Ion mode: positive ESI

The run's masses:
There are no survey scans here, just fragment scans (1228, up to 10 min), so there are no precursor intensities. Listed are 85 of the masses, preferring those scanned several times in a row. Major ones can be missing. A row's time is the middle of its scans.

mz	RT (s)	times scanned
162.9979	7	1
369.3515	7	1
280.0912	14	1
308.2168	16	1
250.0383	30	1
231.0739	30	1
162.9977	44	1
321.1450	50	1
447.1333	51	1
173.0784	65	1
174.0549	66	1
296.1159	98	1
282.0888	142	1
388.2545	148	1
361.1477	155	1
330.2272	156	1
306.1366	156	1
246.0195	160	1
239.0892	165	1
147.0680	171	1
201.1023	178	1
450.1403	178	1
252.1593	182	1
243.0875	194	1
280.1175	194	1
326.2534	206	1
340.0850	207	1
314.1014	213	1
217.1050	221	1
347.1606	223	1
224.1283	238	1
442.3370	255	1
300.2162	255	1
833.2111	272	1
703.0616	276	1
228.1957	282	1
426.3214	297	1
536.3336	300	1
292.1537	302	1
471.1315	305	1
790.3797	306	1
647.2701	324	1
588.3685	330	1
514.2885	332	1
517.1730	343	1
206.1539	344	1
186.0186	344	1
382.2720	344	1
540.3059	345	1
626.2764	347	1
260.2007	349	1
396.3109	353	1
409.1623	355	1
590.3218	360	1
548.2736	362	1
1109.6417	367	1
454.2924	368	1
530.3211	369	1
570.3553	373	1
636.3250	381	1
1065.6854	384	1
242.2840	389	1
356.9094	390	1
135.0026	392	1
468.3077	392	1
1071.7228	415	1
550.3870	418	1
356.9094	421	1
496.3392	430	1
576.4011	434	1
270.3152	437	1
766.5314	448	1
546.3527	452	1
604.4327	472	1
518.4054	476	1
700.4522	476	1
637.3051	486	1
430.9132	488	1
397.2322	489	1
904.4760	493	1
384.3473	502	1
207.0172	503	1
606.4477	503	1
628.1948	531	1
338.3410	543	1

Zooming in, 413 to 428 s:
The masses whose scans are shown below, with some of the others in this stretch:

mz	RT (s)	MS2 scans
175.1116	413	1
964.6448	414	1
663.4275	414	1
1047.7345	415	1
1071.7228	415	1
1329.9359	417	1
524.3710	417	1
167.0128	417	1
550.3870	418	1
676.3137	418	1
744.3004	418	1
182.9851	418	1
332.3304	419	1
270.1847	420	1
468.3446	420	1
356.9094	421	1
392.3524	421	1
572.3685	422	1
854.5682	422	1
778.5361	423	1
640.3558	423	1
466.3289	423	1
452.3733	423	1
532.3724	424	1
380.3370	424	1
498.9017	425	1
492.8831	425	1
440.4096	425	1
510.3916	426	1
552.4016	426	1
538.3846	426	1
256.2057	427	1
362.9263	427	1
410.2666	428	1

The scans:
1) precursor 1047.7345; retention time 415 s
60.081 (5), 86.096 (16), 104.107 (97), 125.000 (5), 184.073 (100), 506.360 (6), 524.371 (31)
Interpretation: Composition C52H109N2O14P2+; not identified further. (p = 0.99). Class: Glycerophospholipids.
Peak assignments:
  506.360 C26H53NO6P+
  184.073 C5H15NO4P+
  125.000 C2H6O4P+
  104.107 C5H14NO+
  86.096 C5H12N+
  60.081 C3H10N+

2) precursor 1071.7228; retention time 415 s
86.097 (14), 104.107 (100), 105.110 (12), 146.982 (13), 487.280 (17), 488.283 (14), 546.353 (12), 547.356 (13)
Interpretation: Tentative composition C52H108N2NaO14P2+. What was isolated is the M+2 isotope of that ion. (p = 0.89)

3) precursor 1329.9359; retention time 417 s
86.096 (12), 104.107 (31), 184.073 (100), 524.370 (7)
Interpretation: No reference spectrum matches. No formula scored well. Low-mass fragments fit 104.107 C5H14NO+, 86.096 C5H12N+. Possible markers: 104.107 (choline).

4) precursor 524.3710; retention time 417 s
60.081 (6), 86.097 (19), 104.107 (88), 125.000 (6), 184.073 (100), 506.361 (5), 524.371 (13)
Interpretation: Fragments are those of a lysophosphatidylcholine. Mass fits LPC 18:0, C26H54NO7P, as [M+H]+.
Peak assignments:
  524.371 C26H55NO7P+ (precursor)
  506.361 C26H53NO6P+
  184.073 C5H15NO4P+
  125.000 C2H6O4P+
  104.107 C5H14NO+
  86.097 C5H12N+
  60.081 C3H10N+

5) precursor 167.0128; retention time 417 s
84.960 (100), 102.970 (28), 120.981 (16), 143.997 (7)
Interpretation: Reads as inorganic or metal-containing ion. (p = 0.80)

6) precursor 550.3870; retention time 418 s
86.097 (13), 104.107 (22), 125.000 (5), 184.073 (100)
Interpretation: [M+H]+ of LPC 20:1, C28H56NO7P (rule-based lipid annotation).
Peak assignments:
  184.073 C5H15NO4P+
  125.000 C2H6O4P+
  104.107 C5H14NO+
  86.097 C5H12N+

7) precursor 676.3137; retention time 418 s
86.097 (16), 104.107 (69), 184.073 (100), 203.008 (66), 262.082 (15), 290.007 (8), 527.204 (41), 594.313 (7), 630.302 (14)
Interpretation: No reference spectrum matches. No formula scored well. Low-mass fragments fit 104.107 C5H14NO+, 86.097 C5H12N+. Possible markers: 104.107 (choline).

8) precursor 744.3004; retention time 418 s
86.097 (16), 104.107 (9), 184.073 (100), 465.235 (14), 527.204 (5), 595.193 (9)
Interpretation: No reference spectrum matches. No formula scored well. Low-mass fragments fit 104.107 C5H14NO+, 86.097 C5H12N+.

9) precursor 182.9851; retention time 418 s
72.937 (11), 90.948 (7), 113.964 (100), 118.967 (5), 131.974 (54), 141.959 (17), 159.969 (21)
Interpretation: Reads as inorganic or metal-containing ion. (p = 0.80)

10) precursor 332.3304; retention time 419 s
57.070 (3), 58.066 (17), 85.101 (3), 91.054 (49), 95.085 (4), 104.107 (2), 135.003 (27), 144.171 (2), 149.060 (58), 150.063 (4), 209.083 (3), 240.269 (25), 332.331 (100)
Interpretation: [M]+ of C23H42N: Benzyl-dimethyl-tetradecylammonium, CCCCCCCCCCCCCC[N+](C)(C)Cc1ccccc1, or an isomer much like it. (p = 0.99). Class: Benzene and substituted derivatives.
Peak assignments:
  332.331 C23H42N+ (precursor)
  240.269 C16H34N+
  95.085 C7H11+
  91.054 C7H7+
  85.101 C6H13+
  58.066 C3H8N+
  57.070 C4H9+

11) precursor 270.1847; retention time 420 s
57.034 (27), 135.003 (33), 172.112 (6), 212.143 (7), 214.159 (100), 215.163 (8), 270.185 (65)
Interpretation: C18H24NO+; most likely C18H23NO as [M+H]+. No structure assigned. (p = 0.94).
Peak assignments:
  270.185 C18H24NO+ (precursor)
  214.159 C15H20N+
  212.143 C15H18N+
  172.112 C12H14N+
  57.034 C3H5O+

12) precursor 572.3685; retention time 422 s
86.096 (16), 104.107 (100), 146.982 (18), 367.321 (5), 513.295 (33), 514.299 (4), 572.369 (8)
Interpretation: Elutes with scan 6, and the two masses fit one molecule, C28H56NO7P, as [M+H]+ there and [M+Na]+ here. The ion is then C28H56NNaO7P+.
Peak assignments:
  572.369 C28H56NNaO7P+ (precursor)
  513.295 C25H47NaO7P+
  367.321 C23H43O3+
  146.982 C2H5NaO4P+
  104.107 C5H14NO+
  86.096 C5H12N+

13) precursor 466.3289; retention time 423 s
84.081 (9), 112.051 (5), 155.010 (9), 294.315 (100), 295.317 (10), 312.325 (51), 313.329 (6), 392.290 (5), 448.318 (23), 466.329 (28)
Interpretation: C23H49NO6P+; most likely C23H48NO6P as [M+H]+. No structure assigned. (p = 0.96). Class: Glycerophospholipids.
Peak assignments:
  466.329 C23H49NO6P+ (precursor)
  448.318 C23H47NO5P+
  312.325 C20H42NO+
  294.315 C20H40N+
  155.010 C3H8O5P+
  84.081 C5H10N+
Candidates for C23H48NO6P [M+H]+, with the chance of each:
  CCCCCCCCC=CCCCCCCCCNCCOP(=O)(O)OCC(O)CO (in silico) (0.09)
  other (0.91)

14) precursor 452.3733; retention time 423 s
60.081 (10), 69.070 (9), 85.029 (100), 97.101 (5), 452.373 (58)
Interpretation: Composition C27H50NO4+; not identified further. (p = 1.00). Class: Fatty Acyls.
Peak assignments:
  452.373 C27H50NO4+ (precursor)
  97.101 C7H13+
  85.029 C4H5O2+
  69.070 C5H9+
  60.081 C3H10N+

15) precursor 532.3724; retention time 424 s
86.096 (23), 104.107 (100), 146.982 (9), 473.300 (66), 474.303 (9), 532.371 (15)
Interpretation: C26H56NO6P, seen as [M+Na]+: LPC O-18:0. (ether lysophosphatidylcholine).
Peak assignments:
  532.371 C26H56NNaO6P+ (precursor)
  473.300 C23H47NaO6P+
  146.982 C2H5NaO4P+
  104.107 C5H14NO+
  86.096 C5H12N+

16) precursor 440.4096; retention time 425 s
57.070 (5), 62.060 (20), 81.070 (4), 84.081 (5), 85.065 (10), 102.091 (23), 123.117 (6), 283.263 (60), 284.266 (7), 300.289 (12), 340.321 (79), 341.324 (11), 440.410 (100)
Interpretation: C27H54NO3+; most likely C27H53NO3 as [M+H]+. No structure assigned. (p = 0.98). Class: Fatty Acyls.
Peak assignments:
  440.410 C27H54NO3+ (precursor)
  340.321 C21H42NO2+
  300.289 C18H38NO2+
  283.263 C18H35O2+
  123.117 C9H15+
  102.091 C5H12NO+
  85.065 C5H9O+
  84.081 C5H10N+
  81.070 C6H9+
  62.060 C2H8NO+
  57.070 C4H9+
Candidates for C27H53NO3 [M+H]+, with the chance of each:
  CCCCCCCCCCCCCCCC(=O)OCCN1C(C)(C)CC(O)CC1(C)C (in silico) (0.20)
  other (0.80)

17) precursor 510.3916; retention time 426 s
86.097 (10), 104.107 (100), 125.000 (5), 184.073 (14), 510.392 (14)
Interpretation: Comes out with scan 15, and together they fit one molecule, C26H56NO6P, as [M+Na]+ there and [M+H]+ here. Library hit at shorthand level: LPC O-18:0 | C26H56NO6P | [M+H]+.
Peak assignments:
  510.392 C26H57NO6P+ (precursor)
  184.073 C5H15NO4P+
  125.000 C2H6O4P+
  104.107 C5H14NO+
  86.097 C5H12N+

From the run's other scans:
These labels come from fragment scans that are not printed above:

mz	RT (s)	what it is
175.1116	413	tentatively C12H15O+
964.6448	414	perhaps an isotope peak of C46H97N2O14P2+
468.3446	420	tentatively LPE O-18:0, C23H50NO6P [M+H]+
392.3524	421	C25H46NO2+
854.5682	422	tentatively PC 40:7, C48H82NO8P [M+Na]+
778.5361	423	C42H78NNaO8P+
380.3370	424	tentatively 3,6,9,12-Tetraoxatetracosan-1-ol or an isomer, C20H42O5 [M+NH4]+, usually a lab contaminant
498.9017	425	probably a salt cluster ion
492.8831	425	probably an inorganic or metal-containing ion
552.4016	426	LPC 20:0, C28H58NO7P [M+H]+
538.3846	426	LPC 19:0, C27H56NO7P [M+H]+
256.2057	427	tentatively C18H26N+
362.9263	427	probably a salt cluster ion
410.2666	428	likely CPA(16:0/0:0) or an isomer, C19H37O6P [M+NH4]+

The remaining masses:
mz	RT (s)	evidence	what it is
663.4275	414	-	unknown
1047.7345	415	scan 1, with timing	probably [2M+H]+ of the molecule that gives 524.3710 (LPC 18:0)
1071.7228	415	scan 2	perhaps an isotope peak of C52H108N2NaO14P2+
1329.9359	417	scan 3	unknown
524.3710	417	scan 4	LPC 18:0, C26H54NO7P [M+H]+
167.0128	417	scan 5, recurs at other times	probably an inorganic or metal-containing ion (perhaps background, or a peak's tail)
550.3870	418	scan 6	LPC 20:1, C28H56NO7P [M+H]+
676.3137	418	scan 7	unknown
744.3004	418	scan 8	unknown
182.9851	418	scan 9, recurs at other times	probably an inorganic or metal-containing ion (perhaps background, or a peak's tail)
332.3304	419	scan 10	Benzyl-dimethyl-tetradecylammonium or an isomer, C23H42N [M]+, usually a lab contaminant
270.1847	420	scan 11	probably C18H23NO [M+H]+
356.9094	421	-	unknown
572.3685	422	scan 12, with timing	probably [M+Na]+ of the molecule that gives 550.3870 (LPC 20:1)
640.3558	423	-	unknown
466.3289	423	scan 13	probably C23H48NO6P [M+H]+
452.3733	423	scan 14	C27H50NO4+
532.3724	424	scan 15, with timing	probably [M+Na]+ of the molecule that gives 510.3916 (putatively LPC O-18:0)
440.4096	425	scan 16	probably C27H53NO3 [M+H]+
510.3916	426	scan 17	putatively LPC O-18:0, C26H56NO6P [M+H]+

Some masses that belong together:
- At 417 s, 2 masses probably come from one molecule, LPC 18:0 (C26H54NO7P): 524.3710 [M+H]+ and 1047.7345 [2M+H]+.
- At 418 s, 2 masses probably come from one molecule, LPC 20:1 (C28H56NO7P): 550.3870 [M+H]+ and 572.3685 [M+Na]+.
- At 426 s, 2 masses probably come from one molecule, putatively LPC O-18:0 (C26H56NO6P): 510.3916 [M+H]+ and 532.3724 [M+Na]+.